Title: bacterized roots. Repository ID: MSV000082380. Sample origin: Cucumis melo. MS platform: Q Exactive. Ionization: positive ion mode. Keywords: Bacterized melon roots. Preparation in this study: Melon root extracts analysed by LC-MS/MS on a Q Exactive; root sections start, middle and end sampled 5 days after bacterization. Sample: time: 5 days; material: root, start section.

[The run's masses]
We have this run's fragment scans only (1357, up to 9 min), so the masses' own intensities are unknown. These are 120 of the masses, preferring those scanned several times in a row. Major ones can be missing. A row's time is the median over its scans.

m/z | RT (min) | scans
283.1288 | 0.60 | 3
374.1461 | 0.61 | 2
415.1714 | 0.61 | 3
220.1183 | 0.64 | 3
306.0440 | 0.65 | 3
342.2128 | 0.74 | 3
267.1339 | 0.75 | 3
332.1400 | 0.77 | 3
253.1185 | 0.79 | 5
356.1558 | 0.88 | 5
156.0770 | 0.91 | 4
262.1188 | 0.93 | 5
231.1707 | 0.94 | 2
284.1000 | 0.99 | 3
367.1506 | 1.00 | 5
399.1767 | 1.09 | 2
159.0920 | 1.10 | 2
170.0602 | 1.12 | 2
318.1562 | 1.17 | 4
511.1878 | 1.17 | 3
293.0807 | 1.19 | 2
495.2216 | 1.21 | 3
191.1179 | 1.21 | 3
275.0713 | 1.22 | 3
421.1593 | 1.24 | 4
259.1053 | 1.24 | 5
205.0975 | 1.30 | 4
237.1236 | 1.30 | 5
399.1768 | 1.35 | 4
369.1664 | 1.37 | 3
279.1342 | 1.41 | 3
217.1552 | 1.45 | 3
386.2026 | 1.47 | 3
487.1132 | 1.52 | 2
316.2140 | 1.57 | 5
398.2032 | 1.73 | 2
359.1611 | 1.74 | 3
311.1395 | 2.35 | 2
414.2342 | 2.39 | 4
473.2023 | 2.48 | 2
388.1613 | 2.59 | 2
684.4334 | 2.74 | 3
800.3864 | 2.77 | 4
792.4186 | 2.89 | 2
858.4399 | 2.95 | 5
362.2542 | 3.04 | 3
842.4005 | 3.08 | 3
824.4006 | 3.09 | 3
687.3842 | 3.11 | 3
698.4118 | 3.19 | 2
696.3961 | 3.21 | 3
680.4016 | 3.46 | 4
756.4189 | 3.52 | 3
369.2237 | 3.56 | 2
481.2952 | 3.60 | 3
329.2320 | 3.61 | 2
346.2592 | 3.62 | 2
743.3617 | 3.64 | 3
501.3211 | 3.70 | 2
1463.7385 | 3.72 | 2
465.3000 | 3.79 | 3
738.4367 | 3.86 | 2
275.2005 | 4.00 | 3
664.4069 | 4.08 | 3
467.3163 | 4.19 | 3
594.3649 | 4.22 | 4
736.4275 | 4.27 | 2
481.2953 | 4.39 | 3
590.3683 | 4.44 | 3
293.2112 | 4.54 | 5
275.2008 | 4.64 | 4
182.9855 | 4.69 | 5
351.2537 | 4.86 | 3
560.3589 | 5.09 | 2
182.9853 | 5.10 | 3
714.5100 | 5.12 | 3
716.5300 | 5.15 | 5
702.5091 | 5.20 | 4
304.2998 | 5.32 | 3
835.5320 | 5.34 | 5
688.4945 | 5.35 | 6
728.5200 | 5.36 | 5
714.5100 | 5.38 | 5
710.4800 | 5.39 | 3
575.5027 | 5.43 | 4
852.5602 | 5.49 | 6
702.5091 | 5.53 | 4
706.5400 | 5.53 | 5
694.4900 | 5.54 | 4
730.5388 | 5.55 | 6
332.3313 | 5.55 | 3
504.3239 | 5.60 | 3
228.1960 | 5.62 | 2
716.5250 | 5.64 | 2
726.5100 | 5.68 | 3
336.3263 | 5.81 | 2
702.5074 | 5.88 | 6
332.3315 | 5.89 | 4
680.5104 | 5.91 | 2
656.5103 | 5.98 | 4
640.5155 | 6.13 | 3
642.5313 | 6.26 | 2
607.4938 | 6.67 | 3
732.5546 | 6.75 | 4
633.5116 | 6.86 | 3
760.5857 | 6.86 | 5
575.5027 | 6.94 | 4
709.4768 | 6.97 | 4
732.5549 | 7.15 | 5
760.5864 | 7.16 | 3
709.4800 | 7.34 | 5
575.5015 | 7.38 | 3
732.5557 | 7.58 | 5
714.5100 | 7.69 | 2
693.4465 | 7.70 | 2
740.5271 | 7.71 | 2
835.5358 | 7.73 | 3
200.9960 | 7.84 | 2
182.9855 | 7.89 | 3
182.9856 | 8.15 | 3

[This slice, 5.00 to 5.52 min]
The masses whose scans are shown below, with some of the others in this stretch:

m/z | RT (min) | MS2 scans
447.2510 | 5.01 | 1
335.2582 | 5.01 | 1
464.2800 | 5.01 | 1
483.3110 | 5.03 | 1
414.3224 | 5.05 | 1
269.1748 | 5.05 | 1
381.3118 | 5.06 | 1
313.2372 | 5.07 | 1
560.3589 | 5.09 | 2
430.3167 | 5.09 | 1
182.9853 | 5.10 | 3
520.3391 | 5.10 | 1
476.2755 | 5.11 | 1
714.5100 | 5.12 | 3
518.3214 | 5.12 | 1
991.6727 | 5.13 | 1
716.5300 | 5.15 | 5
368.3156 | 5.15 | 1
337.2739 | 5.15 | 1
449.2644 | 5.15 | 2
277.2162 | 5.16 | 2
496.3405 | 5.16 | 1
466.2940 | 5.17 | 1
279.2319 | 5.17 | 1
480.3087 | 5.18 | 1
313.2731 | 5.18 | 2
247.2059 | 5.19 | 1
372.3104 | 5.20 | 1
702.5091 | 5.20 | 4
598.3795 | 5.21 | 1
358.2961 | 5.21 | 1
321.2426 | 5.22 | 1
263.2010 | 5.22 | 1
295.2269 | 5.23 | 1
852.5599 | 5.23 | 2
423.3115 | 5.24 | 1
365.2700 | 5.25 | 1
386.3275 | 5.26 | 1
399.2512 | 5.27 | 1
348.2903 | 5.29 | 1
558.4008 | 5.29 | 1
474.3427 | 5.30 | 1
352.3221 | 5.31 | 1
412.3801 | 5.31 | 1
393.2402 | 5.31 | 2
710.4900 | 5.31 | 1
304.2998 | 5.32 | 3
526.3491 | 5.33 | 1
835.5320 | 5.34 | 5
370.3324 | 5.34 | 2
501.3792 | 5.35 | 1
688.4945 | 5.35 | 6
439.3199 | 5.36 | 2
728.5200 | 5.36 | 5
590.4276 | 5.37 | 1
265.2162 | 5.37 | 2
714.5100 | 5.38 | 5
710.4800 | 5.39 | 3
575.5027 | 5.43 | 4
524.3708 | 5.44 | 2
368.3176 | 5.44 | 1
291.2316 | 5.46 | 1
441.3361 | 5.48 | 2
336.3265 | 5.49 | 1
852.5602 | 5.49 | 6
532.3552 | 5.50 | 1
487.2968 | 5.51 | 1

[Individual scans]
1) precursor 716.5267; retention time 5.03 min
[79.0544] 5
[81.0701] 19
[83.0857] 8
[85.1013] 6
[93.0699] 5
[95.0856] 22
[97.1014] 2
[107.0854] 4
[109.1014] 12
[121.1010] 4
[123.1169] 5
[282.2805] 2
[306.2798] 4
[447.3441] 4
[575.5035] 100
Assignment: [M+H]+ of PE 34:2, C39H74NO8P (rule-based lipid annotation).
Fragment ions: m/z 79.0544 C6H7+ | m/z 81.0701 C6H9+ | m/z 83.0857 C6H11+ | m/z 85.1013 C6H13+ | m/z 93.0699 C7H9+ | m/z 95.0856 C7H11+ | m/z 107.0854 C8H11+ | m/z 109.1014 C8H13+ | m/z 123.1169 C9H15+ | m/z 575.5035 C37H67O4+

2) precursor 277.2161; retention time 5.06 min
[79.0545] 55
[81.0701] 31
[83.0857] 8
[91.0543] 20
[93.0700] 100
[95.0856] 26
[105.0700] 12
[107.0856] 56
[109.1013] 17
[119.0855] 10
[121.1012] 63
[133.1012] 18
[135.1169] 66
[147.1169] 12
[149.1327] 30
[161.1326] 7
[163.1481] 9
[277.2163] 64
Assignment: Ion formula C18H29O2+; adduct and structure open. May be an in-source fragment. Estimated probability 1.00.
Fragment ions: m/z 79.0545 C6H7+ | m/z 81.0701 C6H9+ | m/z 83.0857 C6H11+ | m/z 91.0543 C7H7+ | m/z 93.0700 C7H9+ | m/z 95.0856 C7H11+ | m/z 105.0700 C8H9+ | m/z 107.0856 C8H11+ | m/z 109.1013 C8H13+ | m/z 119.0855 C9H11+ | m/z 133.1012 C10H13+ | m/z 135.1169 C10H15+ | m/z 147.1169 C11H15+ | m/z 149.1327 C11H17+ | m/z 161.1326 C12H17+ | m/z 163.1481 C12H19+ | m/z 277.2163 precursor

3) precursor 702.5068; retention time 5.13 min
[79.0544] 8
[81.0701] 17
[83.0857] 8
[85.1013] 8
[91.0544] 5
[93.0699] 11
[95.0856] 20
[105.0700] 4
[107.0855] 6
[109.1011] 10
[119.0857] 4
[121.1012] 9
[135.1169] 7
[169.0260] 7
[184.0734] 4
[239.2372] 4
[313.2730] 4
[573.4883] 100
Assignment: Ion formula C38H73NO8P+; adduct and structure open. Estimated probability 0.99.
Fragment ions: m/z 79.0544 C6H7+ | m/z 81.0701 C6H9+ | m/z 83.0857 C6H11+ | m/z 85.1013 C6H13+ | m/z 91.0544 C7H7+ | m/z 93.0699 C7H9+ | m/z 95.0856 C7H11+ | m/z 107.0855 C8H11+ | m/z 109.1011 C8H13+ | m/z 135.1169 C10H15+ | m/z 169.0260 C4H10O5P+ | m/z 239.2372 C16H31O+ | m/z 573.4883 C37H65O4+

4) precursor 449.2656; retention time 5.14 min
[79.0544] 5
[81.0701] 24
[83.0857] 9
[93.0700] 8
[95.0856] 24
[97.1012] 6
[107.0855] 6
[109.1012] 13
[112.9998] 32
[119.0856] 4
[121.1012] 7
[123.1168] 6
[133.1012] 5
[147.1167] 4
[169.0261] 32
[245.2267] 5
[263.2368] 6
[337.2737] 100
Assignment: Ion C22H42O7P+, likely [M+H]+ of C22H41O7P; structure open. Estimated probability 0.97.
Ranked candidates for C22H41O7P [M+H]+: 0.44 CCCCCC=CCC=CCCCCCCCC(=O)OCC(O)COP(=O)(O)OC | 0.05 CCCCCC=CCC=CCCCCCCCC(=O)OC(CO)COP(=O)(O)OC (in silico) | 0.51 not listed
Fragment ions: m/z 79.0544 C6H7+ | m/z 81.0701 C6H9+ | m/z 83.0857 C6H11+ | m/z 93.0700 C7H9+ | m/z 95.0856 C7H11+ | m/z 97.1012 C7H13+ | m/z 107.0855 C8H11+ | m/z 109.1012 C8H13+ | m/z 112.9998 CH6O4P+ | m/z 119.0856 C9H11+ | m/z 123.1168 C9H15+ | m/z 133.1012 C10H13+ | m/z 147.1167 C11H15+ | m/z 169.0261 C4H10O5P+ | m/z 245.2267 C18H29+ | m/z 263.2368 C18H31O+ | m/z 337.2737 C21H37O3+

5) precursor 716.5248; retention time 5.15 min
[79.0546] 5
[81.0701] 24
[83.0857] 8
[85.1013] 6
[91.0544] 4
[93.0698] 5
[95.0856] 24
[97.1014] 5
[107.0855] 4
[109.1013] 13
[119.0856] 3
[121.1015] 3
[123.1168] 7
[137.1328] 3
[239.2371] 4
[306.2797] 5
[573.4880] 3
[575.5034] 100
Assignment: Lipid: PE 34:2 (C39H74NO8P, [M+H]+).
Fragment ions: m/z 79.0546 C6H7+ | m/z 81.0701 C6H9+ | m/z 83.0857 C6H11+ | m/z 85.1013 C6H13+ | m/z 93.0698 C7H9+ | m/z 95.0856 C7H11+ | m/z 97.1014 C7H13+ | m/z 109.1013 C8H13+ | m/z 123.1168 C9H15+ | m/z 306.2797 C20H36NO+ | m/z 575.5034 C37H67O4+

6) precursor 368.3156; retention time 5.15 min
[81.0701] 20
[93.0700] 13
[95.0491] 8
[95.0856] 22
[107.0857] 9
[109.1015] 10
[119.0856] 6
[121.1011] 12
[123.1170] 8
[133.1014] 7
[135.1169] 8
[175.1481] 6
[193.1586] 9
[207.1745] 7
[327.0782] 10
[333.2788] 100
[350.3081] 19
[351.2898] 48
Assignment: Ion C22H42NO3+, likely [M+NH4]+ of C22H38O3; structure open. Estimated probability 0.97.
Ranked candidates for C22H38O3 [M+NH4]+: 0.11 3,4-Dimethyl-5-pentyl-2-furanundecanoic acid, CCCCCc1oc(CCCCCCCCCCC(=O)O)c(C)c1C | 0.03 11-(5-hexyl-4-methylfuran-2-yl)undecanoic acid, CCCCCCc1oc(CCCCCCCCCCC(=O)O)cc1C | 0.86 not listed
Fragment ions: m/z 81.0701 C6H9+ | m/z 93.0700 C7H9+ | m/z 95.0491 C6H7O+ | m/z 95.0856 C7H11+ | m/z 107.0857 C8H11+ | m/z 109.1015 C8H13+ | m/z 119.0856 C9H11+ | m/z 123.1170 C9H15+ | m/z 133.1014 C10H13+ | m/z 135.1169 C10H15+ | m/z 175.1481 C13H19+ | m/z 193.1586 C13H21O+ | m/z 207.1745 C14H23O+ | m/z 333.2788 C22H37O2+ | m/z 351.2898 C22H39O3+

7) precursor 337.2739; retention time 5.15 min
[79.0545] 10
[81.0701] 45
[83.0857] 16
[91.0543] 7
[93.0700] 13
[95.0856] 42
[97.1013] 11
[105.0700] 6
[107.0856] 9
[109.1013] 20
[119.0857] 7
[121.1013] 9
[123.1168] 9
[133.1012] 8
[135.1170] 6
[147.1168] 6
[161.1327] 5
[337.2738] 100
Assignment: Ion formula C21H37O3+; adduct and structure open. Estimated probability 1.00.
Fragment ions: m/z 79.0545 C6H7+ | m/z 81.0701 C6H9+ | m/z 83.0857 C6H11+ | m/z 91.0543 C7H7+ | m/z 93.0700 C7H9+ | m/z 95.0856 C7H11+ | m/z 97.1013 C7H13+ | m/z 105.0700 C8H9+ | m/z 107.0856 C8H11+ | m/z 109.1013 C8H13+ | m/z 119.0857 C9H11+ | m/z 123.1168 C9H15+ | m/z 133.1012 C10H13+ | m/z 135.1170 C10H15+ | m/z 147.1168 C11H15+ | m/z 161.1327 C12H17+ | m/z 337.2738 precursor

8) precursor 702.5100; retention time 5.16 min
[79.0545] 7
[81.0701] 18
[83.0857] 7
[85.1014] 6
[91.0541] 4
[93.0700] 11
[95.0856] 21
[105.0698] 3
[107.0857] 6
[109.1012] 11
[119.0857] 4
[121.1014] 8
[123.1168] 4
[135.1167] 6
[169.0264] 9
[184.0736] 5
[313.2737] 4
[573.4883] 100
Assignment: Ion formula C38H73NO8P+; adduct and structure open. Estimated probability 0.99.
Fragment ions: m/z 79.0545 C6H7+ | m/z 81.0701 C6H9+ | m/z 83.0857 C6H11+ | m/z 85.1014 C6H13+ | m/z 91.0541 C7H7+ | m/z 93.0700 C7H9+ | m/z 95.0856 C7H11+ | m/z 107.0857 C8H11+ | m/z 109.1012 C8H13+ | m/z 135.1167 C10H15+ | m/z 169.0264 C4H10O5P+ | m/z 184.0736 C5H15NO4P+ | m/z 573.4883 C37H65O4+

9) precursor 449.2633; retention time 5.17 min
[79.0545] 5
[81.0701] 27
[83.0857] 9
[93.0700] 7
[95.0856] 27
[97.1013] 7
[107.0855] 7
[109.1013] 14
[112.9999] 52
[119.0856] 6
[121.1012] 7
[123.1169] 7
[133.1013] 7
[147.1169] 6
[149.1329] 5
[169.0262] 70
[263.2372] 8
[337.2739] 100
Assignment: Fragments with one fitting formula: 147.1169 C11H15+, 133.1013 C10H13+, 123.1169 C9H15+, 119.0856 C9H11+, 109.1013 C8H13+, 107.0855 C8H11+, 97.1013 C7H13+, 95.0856 C7H11+, 93.0700 C7H9+, 83.0857 C6H11+, 81.0701 C6H9+, 79.0545 C6H7+.

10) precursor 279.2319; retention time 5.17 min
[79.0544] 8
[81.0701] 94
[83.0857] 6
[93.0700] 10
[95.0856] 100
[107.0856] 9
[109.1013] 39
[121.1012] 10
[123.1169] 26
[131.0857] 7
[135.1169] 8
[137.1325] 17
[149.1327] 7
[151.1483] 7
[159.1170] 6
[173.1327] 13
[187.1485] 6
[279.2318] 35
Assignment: [M+H]+ of FA 18:3, C18H30O2; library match, given at the level the spectrum supports.
Fragment ions: m/z 79.0544 C6H7+ | m/z 81.0701 C6H9+ | m/z 83.0857 C6H11+ | m/z 93.0700 C7H9+ | m/z 95.0856 C7H11+ | m/z 107.0856 C8H11+ | m/z 109.1013 C8H13+ | m/z 123.1169 C9H15+ | m/z 131.0857 C10H11+ | m/z 135.1169 C10H15+ | m/z 137.1325 C10H17+ | m/z 149.1327 C11H17+ | m/z 151.1483 C11H19+ | m/z 279.2318 precursor

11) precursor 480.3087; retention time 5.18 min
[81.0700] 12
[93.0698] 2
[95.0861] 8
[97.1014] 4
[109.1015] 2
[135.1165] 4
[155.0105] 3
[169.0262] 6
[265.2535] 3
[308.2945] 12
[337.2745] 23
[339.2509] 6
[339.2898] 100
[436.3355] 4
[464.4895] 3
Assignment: [M+H]+ of LPE 18:1, C23H46NO7P (rule-based lipid annotation). The chain is known only by its carbons and double bonds.
Fragment ions: m/z 81.0700 C6H9+ | m/z 95.0861 C7H11+ | m/z 135.1165 C10H15+ | m/z 169.0262 C4H10O5P+ | m/z 308.2945 C20H38NO+ | m/z 337.2745 C21H37O3+ | m/z 339.2898 C21H39O3+

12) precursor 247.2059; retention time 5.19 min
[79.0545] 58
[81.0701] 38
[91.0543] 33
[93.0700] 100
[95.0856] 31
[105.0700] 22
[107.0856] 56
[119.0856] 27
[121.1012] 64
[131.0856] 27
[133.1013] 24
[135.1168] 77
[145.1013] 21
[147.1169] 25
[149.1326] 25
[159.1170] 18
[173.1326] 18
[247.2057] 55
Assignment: Ion formula C17H27O+; adduct and structure open. Estimated probability 1.00.
Fragment ions: m/z 79.0545 C6H7+ | m/z 81.0701 C6H9+ | m/z 91.0543 C7H7+ | m/z 93.0700 C7H9+ | m/z 95.0856 C7H11+ | m/z 105.0700 C8H9+ | m/z 107.0856 C8H11+ | m/z 119.0856 C9H11+ | m/z 131.0856 C10H11+ | m/z 133.1013 C10H13+ | m/z 135.1168 C10H15+ | m/z 145.1013 C11H13+ | m/z 147.1169 C11H15+ | m/z 149.1326 C11H17+ | m/z 159.1170 C12H15+ | m/z 173.1326 C13H17+ | m/z 247.2057 precursor

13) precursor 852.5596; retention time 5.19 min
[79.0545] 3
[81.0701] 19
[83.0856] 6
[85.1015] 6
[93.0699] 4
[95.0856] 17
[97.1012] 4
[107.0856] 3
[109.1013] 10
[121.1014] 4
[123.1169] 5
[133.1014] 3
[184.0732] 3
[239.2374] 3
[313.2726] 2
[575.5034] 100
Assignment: Lipid: PI 34:2 (C43H79O13P, [M+NH4]+).
Fragment ions: m/z 81.0701 C6H9+ | m/z 83.0856 C6H11+ | m/z 85.1015 C6H13+ | m/z 93.0699 C7H9+ | m/z 95.0856 C7H11+ | m/z 109.1013 C8H13+ | m/z 123.1169 C9H15+ | m/z 575.5034 C37H67O4+

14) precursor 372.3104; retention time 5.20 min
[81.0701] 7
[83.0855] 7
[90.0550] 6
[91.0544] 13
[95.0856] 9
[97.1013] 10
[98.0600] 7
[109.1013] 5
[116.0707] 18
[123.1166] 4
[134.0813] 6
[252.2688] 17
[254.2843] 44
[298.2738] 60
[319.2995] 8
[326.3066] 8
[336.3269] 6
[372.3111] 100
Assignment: Ion formula C21H42NO4+; adduct and structure open. Estimated probability 0.99.
Fragment ions: m/z 81.0701 C6H9+ | m/z 83.0855 C6H11+ | m/z 90.0550 C3H8NO2+ | m/z 91.0544 C7H7+ | m/z 95.0856 C7H11+ | m/z 97.1013 C7H13+ | m/z 98.0600 C5H8NO+ | m/z 109.1013 C8H13+ | m/z 116.0707 C5H10NO2+ | m/z 123.1166 C9H15+ | m/z 134.0813 C5H12NO3+ | m/z 252.2688 C17H34N+ | m/z 254.2843 C17H36N+ | m/z 298.2738 C18H36NO2+ | m/z 326.3066 C20H40NO2+ | m/z 372.3111 precursor

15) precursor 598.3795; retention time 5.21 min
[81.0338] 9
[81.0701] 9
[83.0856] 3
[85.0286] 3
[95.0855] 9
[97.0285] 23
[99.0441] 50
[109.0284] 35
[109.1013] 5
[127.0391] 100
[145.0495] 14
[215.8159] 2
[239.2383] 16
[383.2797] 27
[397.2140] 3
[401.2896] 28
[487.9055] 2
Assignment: Ion C28H56NO12+, likely [M+NH4]+ of C28H52O12; structure open. Estimated probability 0.97.
Fragment ions: m/z 81.0338 C5H5O+ | m/z 81.0701 C6H9+ | m/z 95.0855 C7H11+ | m/z 97.0285 C5H5O2+ | m/z 99.0441 C5H7O2+ | m/z 109.0284 C6H5O2+ | m/z 109.1013 C8H13+ | m/z 127.0391 C6H7O3+ | m/z 145.0495 C6H9O4+ | m/z 239.2383 C16H31O+ | m/z 401.2896 C22H41O6+

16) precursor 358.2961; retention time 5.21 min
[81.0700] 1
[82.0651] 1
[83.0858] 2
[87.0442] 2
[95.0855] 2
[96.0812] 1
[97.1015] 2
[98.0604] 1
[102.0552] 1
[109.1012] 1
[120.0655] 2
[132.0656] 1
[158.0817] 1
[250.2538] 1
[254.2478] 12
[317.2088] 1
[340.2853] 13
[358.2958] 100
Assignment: Ion formula C20H40NO4+; adduct and structure open. Estimated probability 0.95.
Fragment ions: m/z 81.0700 C6H9+ | m/z 82.0651 C5H8N+ | m/z 83.0858 C6H11+ | m/z 87.0442 C4H7O2+ | m/z 95.0855 C7H11+ | m/z 96.0812 C6H10N+ | m/z 97.1015 C7H13+ | m/z 98.0604 C5H8NO+ | m/z 102.0552 C4H8NO2+ | m/z 109.1012 C8H13+ | m/z 120.0655 C4H10NO3+ | m/z 132.0656 C5H10NO3+ | m/z 158.0817 C7H12NO3+ | m/z 250.2538 C17H32N+ | m/z 254.2478 C16H32NO+ | m/z 340.2853 C20H38NO3+ | m/z 358.2958 precursor

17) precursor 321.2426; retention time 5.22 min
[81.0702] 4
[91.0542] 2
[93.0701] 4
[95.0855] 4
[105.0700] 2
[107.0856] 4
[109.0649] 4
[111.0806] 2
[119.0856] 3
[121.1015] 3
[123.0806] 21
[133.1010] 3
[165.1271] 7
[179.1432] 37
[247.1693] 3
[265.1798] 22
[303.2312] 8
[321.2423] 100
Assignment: Ion formula C20H33O3+; adduct and structure open. Estimated probability 1.00.
Fragment ions: m/z 81.0702 C6H9+ | m/z 91.0542 C7H7+ | m/z 93.0701 C7H9+ | m/z 95.0855 C7H11+ | m/z 105.0700 C8H9+ | m/z 107.0856 C8H11+ | m/z 109.0649 C7H9O+ | m/z 111.0806 C7H11O+ | m/z 119.0856 C9H11+ | m/z 123.0806 C8H11O+ | m/z 133.1010 C10H13+ | m/z 165.1271 C11H17O+ | m/z 179.1432 C12H19O+ | m/z 247.1693 C16H23O2+ | m/z 265.1798 C16H25O3+ | m/z 303.2312 C20H31O2+ | m/z 321.2423 precursor

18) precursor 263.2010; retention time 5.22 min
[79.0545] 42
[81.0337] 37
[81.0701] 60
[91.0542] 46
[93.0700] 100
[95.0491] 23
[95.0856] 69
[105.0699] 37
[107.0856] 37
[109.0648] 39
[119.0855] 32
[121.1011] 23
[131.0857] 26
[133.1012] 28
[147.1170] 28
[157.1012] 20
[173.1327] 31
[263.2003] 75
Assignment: Ion formula C17H27O2+; adduct and structure open. Estimated probability 1.00.
Fragment ions: m/z 79.0545 C6H7+ | m/z 81.0337 C5H5O+ | m/z 81.0701 C6H9+ | m/z 91.0542 C7H7+ | m/z 93.0700 C7H9+ | m/z 95.0491 C6H7O+ | m/z 95.0856 C7H11+ | m/z 105.0699 C8H9+ | m/z 107.0856 C8H11+ | m/z 109.0648 C7H9O+ | m/z 119.0855 C9H11+ | m/z 131.0857 C10H11+ | m/z 133.1012 C10H13+ | m/z 147.1170 C11H15+ | m/z 173.1327 C13H17+ | m/z 263.2003 precursor

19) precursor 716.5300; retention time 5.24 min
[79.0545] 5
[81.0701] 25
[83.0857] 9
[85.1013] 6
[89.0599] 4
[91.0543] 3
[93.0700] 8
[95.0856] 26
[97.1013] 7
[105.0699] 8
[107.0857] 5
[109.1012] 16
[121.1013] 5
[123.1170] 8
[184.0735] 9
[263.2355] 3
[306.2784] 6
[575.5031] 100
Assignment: Tentative formulas, best first: C39H74NO10+ 0.71. If C39H74NO10+: peaks explained: 575.5031 C37H67O4+, 306.2784 C20H36NO+, 123.1170 C9H15+, 109.1012 C8H13+, 107.0857 C8H11+, 105.0699 C8H9+, 97.1013 C7H13+, 95.0856 C7H11+, 93.0700 C7H9+, 85.1013 C6H13+, 83.0857 C6H11+, 81.0701 C6H9+, 79.0545 C6H7+.

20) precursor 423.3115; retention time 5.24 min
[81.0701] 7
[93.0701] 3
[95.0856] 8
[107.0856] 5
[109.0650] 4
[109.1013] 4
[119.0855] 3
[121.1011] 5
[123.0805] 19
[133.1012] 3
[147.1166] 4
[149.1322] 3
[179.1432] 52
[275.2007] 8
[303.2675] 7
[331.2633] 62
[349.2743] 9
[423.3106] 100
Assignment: Ion formula C25H43O5+; adduct and structure open. Estimated probability 0.97.
Fragment ions: m/z 81.0701 C6H9+ | m/z 93.0701 C7H9+ | m/z 95.0856 C7H11+ | m/z 107.0856 C8H11+ | m/z 109.0650 C7H9O+ | m/z 109.1013 C8H13+ | m/z 119.0855 C9H11+ | m/z 123.0805 C8H11O+ | m/z 133.1012 C10H13+ | m/z 147.1166 C11H15+ | m/z 149.1322 C11H17+ | m/z 179.1432 C12H19O+ | m/z 275.2007 C18H27O2+ | m/z 303.2675 C21H35O+ | m/z 331.2633 C22H35O2+ | m/z 349.2743 C22H37O3+ | m/z 423.3106 precursor

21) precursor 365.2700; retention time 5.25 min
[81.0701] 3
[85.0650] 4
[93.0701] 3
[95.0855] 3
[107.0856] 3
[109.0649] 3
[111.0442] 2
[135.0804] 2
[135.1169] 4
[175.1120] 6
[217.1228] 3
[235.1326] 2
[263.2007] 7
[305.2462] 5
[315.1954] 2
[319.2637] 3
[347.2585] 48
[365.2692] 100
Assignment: Ion formula C22H37O4+; adduct and structure open. Estimated probability 0.99.
Fragment ions: m/z 81.0701 C6H9+ | m/z 85.0650 C5H9O+ | m/z 93.0701 C7H9+ | m/z 95.0855 C7H11+ | m/z 107.0856 C8H11+ | m/z 109.0649 C7H9O+ | m/z 111.0442 C6H7O2+ | m/z 135.0804 C9H11O+ | m/z 135.1169 C10H15+ | m/z 175.1120 C12H15O+ | m/z 235.1326 C14H19O3+ | m/z 263.2007 C17H27O2+ | m/z 305.2462 C20H33O2+ | m/z 319.2637 C21H35O2+ | m/z 347.2585 C22H35O3+ | m/z 365.2692 precursor

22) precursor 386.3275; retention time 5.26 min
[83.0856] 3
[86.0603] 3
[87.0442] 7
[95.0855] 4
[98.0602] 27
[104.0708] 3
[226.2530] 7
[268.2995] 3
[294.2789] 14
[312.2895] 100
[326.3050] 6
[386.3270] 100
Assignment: Ion formula C22H44NO4+; adduct and structure open. Estimated probability 1.00.
Fragment ions: m/z 87.0442 C4H7O2+ | m/z 95.0855 C7H11+ | m/z 98.0602 C5H8NO+ | m/z 226.2530 C15H32N+ | m/z 294.2789 C19H36NO+ | m/z 312.2895 C19H38NO2+ | m/z 326.3050 C20H40NO2+ | m/z 386.3270 precursor

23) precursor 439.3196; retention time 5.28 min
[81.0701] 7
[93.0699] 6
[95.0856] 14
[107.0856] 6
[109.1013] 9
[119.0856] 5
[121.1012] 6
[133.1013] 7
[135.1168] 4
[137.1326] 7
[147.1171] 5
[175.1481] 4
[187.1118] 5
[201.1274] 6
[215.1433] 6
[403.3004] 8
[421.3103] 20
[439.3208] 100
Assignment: Ion formula C29H43O3+; adduct and structure open. Estimated probability 1.00.
Fragment ions: m/z 81.0701 C6H9+ | m/z 93.0699 C7H9+ | m/z 95.0856 C7H11+ | m/z 107.0856 C8H11+ | m/z 109.1013 C8H13+ | m/z 119.0856 C9H11+ | m/z 133.1013 C10H13+ | m/z 135.1168 C10H15+ | m/z 137.1326 C10H17+ | m/z 147.1171 C11H15+ | m/z 175.1481 C13H19+ | m/z 187.1118 C13H15O+ | m/z 201.1274 C14H17O+ | m/z 215.1433 C15H19O+ | m/z 403.3004 C29H39O+ | m/z 421.3103 C29H41O2+ | m/z 439.3208 precursor

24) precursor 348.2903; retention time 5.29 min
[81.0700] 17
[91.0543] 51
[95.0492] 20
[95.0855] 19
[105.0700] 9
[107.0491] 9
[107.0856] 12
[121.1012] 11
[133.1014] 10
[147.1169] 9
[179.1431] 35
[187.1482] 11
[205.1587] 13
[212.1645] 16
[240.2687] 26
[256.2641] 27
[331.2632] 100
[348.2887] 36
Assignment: Ion formula C22H38NO2+; adduct and structure open. Estimated probability 0.99.
Fragment ions: m/z 81.0700 C6H9+ | m/z 91.0543 C7H7+ | m/z 95.0492 C6H7O+ | m/z 95.0855 C7H11+ | m/z 105.0700 C8H9+ | m/z 107.0491 C7H7O+ | m/z 107.0856 C8H11+ | m/z 133.1014 C10H13+ | m/z 147.1169 C11H15+ | m/z 179.1431 C12H19O+ | m/z 187.1482 C14H19+ | m/z 205.1587 C14H21O+ | m/z 212.1645 C12H22NO2+ | m/z 240.2687 C16H34N+ | m/z 256.2641 C16H34NO+ | m/z 331.2632 C22H35O2+ | m/z 348.2887 precursor

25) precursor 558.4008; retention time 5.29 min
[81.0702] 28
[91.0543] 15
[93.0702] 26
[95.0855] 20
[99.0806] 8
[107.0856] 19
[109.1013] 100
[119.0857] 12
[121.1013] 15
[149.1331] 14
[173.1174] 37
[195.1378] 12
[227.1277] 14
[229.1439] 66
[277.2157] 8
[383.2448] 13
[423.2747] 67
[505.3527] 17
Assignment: Ion formula probably C30H56NO8+. The call may need more than this one scan. Estimated probability 0.53.
Fragment ions: m/z 81.0702 C6H9+ | m/z 91.0543 C7H7+ | m/z 93.0702 C7H9+ | m/z 95.0855 C7H11+ | m/z 99.0806 C6H11O+ | m/z 107.0856 C8H11+ | m/z 109.1013 C8H13+ | m/z 119.0857 C9H11+ | m/z 149.1331 C11H17+ | m/z 173.1174 C9H17O3+ | m/z 195.1378 C12H19O2+ | m/z 227.1277 C12H19O4+ | m/z 229.1439 C12H21O4+ | m/z 277.2157 C18H29O2+ | m/z 383.2448 C21H35O6+ | m/z 505.3527 C30H49O6+

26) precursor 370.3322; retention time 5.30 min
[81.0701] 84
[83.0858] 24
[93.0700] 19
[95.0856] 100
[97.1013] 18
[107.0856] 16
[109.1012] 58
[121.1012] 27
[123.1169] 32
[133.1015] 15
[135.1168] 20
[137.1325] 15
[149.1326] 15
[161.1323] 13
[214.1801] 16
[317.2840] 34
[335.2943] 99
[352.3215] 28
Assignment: Ion C22H44NO3+, likely [M+H]+ of C22H43NO3; structure open. Estimated probability 0.80.
Fragment ions: m/z 81.0701 C6H9+ | m/z 83.0858 C6H11+ | m/z 93.0700 C7H9+ | m/z 95.0856 C7H11+ | m/z 97.1013 C7H13+ | m/z 107.0856 C8H11+ | m/z 109.1012 C8H13+ | m/z 123.1169 C9H15+ | m/z 133.1015 C10H13+ | m/z 135.1168 C10H15+ | m/z 137.1325 C10H17+ | m/z 149.1326 C11H17+ | m/z 161.1323 C12H17+ | m/z 214.1801 C12H24NO2+ | m/z 317.2840 C22H37O+ | m/z 335.2943 C22H39O2+ | m/z 352.3215 C22H42NO2+

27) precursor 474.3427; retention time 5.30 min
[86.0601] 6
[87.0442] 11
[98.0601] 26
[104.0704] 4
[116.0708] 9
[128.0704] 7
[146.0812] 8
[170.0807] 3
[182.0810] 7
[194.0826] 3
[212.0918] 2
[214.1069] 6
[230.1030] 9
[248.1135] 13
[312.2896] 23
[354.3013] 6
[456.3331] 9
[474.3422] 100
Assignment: Ion formula probably C25H48NO7+. Estimated probability 0.56.
Fragment ions: m/z 86.0601 C4H8NO+ | m/z 87.0442 C4H7O2+ | m/z 98.0601 C5H8NO+ | m/z 104.0704 C4H10NO2+ | m/z 116.0708 C5H10NO2+ | m/z 128.0704 C6H10NO2+ | m/z 146.0812 C6H12NO3+ | m/z 170.0807 C8H12NO3+ | m/z 182.0810 C9H12NO3+ | m/z 212.0918 C10H14NO4+ | m/z 214.1069 C10H16NO4+ | m/z 230.1030 C10H16NO5+ | m/z 248.1135 C10H18NO6+ | m/z 312.2896 C19H38NO2+ | m/z 354.3013 C21H40NO3+ | m/z 456.3331 C25H46NO6+ | m/z 474.3422 precursor

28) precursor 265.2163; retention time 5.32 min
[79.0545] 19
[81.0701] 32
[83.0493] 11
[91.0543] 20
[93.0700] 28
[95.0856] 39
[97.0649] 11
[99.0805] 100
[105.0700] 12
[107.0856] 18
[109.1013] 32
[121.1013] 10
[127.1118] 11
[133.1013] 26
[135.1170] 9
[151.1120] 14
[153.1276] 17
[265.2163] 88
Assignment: Ion formula C17H29O2+; adduct and structure open. Estimated probability 1.00.
Fragment ions: m/z 79.0545 C6H7+ | m/z 81.0701 C6H9+ | m/z 83.0493 C5H7O+ | m/z 91.0543 C7H7+ | m/z 93.0700 C7H9+ | m/z 95.0856 C7H11+ | m/z 97.0649 C6H9O+ | m/z 99.0805 C6H11O+ | m/z 105.0700 C8H9+ | m/z 107.0856 C8H11+ | m/z 109.1013 C8H13+ | m/z 127.1118 C8H15O+ | m/z 133.1013 C10H13+ | m/z 135.1170 C10H15+ | m/z 151.1120 C10H15O+ | m/z 153.1276 C10H17O+ | m/z 265.2163 precursor

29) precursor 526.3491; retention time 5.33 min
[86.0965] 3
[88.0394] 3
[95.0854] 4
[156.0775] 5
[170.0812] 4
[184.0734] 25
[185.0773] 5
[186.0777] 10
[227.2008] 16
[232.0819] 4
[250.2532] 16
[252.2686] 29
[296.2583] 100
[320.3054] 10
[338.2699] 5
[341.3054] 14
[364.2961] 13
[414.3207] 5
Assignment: Ion formula probably C27H48N3O7+. Estimated probability 0.62.
Fragment ions: m/z 156.0775 C6H10N3O2+ | m/z 170.0812 C8H12NO3+ | m/z 227.2008 C14H27O2+ | m/z 232.0819 C9H14NO6+ | m/z 250.2532 C17H32N+ | m/z 252.2686 C17H34N+ | m/z 296.2583 C18H34NO2+ | m/z 320.3054 C20H38N3+ | m/z 338.2699 C20H36NO3+ | m/z 341.3054 C21H41O3+ | m/z 364.2961 C21H38N3O2+ | m/z 414.3207 C23H44NO5+

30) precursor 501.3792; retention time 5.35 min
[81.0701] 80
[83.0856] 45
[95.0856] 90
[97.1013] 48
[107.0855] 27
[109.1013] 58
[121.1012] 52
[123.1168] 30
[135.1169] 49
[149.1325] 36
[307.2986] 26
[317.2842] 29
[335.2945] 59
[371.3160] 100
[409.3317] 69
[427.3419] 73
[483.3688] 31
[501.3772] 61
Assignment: Best formula C28H52O7 as [M+H]+; not identified further.
Fragment ions: m/z 81.0701 C6H9+ | m/z 83.0856 C6H11+ | m/z 95.0856 C7H11+ | m/z 97.1013 C7H13+ | m/z 107.0855 C8H11+ | m/z 109.1013 C8H13+ | m/z 123.1168 C9H15+ | m/z 135.1169 C10H15+ | m/z 149.1325 C11H17+ | m/z 307.2986 C21H39O+ | m/z 335.2945 C22H39O2+ | m/z 371.3160 C22H43O4+ | m/z 409.3317 C25H45O4+ | m/z 427.3419 C25H47O5+ | m/z 483.3688 C28H51O6+ | m/z 501.3772 precursor

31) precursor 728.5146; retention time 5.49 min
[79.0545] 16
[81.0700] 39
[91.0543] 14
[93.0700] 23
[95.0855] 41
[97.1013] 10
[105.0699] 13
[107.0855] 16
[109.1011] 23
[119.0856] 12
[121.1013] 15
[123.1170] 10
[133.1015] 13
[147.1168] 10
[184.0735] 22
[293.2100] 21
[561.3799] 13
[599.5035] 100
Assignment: Fragments with one fitting formula: 147.1168 C11H15+, 133.1015 C10H13+, 123.1170 C9H15+, 119.0856 C9H11+, 109.1011 C8H13+, 107.0855 C8H11+, 105.0699 C8H9+, 97.1013 C7H13+, 95.0855 C7H11+, 93.0700 C7H9+, 91.0543 C7H7+, 81.0700 C6H9+, 79.0545 C6H7+.

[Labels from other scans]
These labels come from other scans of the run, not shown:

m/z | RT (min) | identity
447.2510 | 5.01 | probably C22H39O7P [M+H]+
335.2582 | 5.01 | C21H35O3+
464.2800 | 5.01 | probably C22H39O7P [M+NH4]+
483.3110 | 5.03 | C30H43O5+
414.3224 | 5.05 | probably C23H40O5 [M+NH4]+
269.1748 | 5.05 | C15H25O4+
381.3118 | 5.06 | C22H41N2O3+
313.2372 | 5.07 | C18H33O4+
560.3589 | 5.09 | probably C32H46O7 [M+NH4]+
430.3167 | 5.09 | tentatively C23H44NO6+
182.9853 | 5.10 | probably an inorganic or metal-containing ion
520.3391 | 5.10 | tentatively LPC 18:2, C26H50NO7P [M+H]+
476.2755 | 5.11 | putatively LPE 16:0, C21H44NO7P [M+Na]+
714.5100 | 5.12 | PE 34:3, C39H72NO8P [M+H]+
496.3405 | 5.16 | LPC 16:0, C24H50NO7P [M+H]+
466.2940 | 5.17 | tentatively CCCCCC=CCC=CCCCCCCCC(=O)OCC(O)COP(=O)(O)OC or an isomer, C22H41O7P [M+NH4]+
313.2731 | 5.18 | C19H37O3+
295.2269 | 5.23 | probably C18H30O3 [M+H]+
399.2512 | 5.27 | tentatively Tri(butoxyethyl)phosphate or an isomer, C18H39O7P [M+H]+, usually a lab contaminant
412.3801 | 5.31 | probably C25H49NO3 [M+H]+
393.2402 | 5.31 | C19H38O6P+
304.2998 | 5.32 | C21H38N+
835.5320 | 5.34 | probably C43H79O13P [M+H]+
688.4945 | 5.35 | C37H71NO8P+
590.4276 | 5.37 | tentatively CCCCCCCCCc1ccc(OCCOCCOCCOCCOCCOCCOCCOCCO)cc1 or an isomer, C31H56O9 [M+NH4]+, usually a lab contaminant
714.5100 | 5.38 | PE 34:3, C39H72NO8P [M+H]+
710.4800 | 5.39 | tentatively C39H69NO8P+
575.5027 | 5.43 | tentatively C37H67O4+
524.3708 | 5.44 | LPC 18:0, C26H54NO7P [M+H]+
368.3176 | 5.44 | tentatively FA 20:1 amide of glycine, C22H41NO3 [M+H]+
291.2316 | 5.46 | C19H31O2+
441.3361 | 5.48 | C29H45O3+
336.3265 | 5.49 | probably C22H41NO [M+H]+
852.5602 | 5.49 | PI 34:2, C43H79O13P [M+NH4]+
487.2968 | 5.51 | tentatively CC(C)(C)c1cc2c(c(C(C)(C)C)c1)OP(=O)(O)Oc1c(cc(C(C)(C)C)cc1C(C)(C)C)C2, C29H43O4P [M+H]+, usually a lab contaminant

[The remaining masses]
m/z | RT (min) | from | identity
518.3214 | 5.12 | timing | probably [M+Na]+ of the molecule that gives 496.3405 (LPC 16:0)
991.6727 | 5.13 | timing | probably [2M+H]+ of the molecule that gives 496.3405 (LPC 16:0)
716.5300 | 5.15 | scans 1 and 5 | PE 34:2, C39H74NO8P [M+H]+
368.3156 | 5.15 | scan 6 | probably C22H38O3 [M+NH4]+
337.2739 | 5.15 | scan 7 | C21H37O3+
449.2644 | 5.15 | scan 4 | probably C22H41O7P [M+H]+
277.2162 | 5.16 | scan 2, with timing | probably [M+H-H2O]+ of the molecule that gives 295.2269 (C18H30O3)
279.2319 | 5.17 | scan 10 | putatively FA 18:3, C18H30O2 [M+H]+
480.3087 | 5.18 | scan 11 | LPE 18:1, C23H46NO7P [M+H]+
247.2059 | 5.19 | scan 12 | C17H27O+
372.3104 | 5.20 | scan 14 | C21H42NO4+
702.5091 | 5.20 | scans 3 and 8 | C38H73NO8P+
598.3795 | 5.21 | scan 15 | probably C28H52O12 [M+NH4]+
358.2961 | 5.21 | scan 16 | C20H40NO4+
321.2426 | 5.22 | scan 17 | C20H33O3+
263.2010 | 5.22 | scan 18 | C17H27O2+
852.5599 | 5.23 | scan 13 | PI 34:2, C43H79O13P [M+NH4]+
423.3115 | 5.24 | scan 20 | C25H43O5+
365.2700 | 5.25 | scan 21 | C22H37O4+
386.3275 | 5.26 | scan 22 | C22H44NO4+
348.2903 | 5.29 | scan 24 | C22H38NO2+
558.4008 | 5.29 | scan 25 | tentatively C30H56NO8+
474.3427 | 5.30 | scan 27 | tentatively C25H48NO7+
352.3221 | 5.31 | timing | probably [M+H-H2O]+ of the molecule that gives 370.3324 (C22H43NO3)
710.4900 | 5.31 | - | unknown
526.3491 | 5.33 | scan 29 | tentatively C27H48N3O7+
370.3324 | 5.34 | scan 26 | probably C22H43NO3 [M+H]+
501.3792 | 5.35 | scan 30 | probably C28H52O7 [M+H]+
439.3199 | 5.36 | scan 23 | C29H43O3+
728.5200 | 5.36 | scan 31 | unknown
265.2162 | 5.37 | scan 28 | C17H29O2+
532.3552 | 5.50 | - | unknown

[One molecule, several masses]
- At 5.16 min, 3 masses probably come from one molecule, LPC 16:0 (C24H50NO7P): 496.3405 [M+H]+, 518.3214 [M+Na]+ and 991.6727 [2M+H]+.
- At 5.23 min, 2 masses probably come from one molecule, C18H30O3: 295.2269 [M+H]+ and 277.2162 [M+H-H2O]+.
- At 5.34 min, 2 masses probably come from one molecule, C22H43NO3: 370.3324 [M+H]+ and 352.3221 [M+H-H2O]+.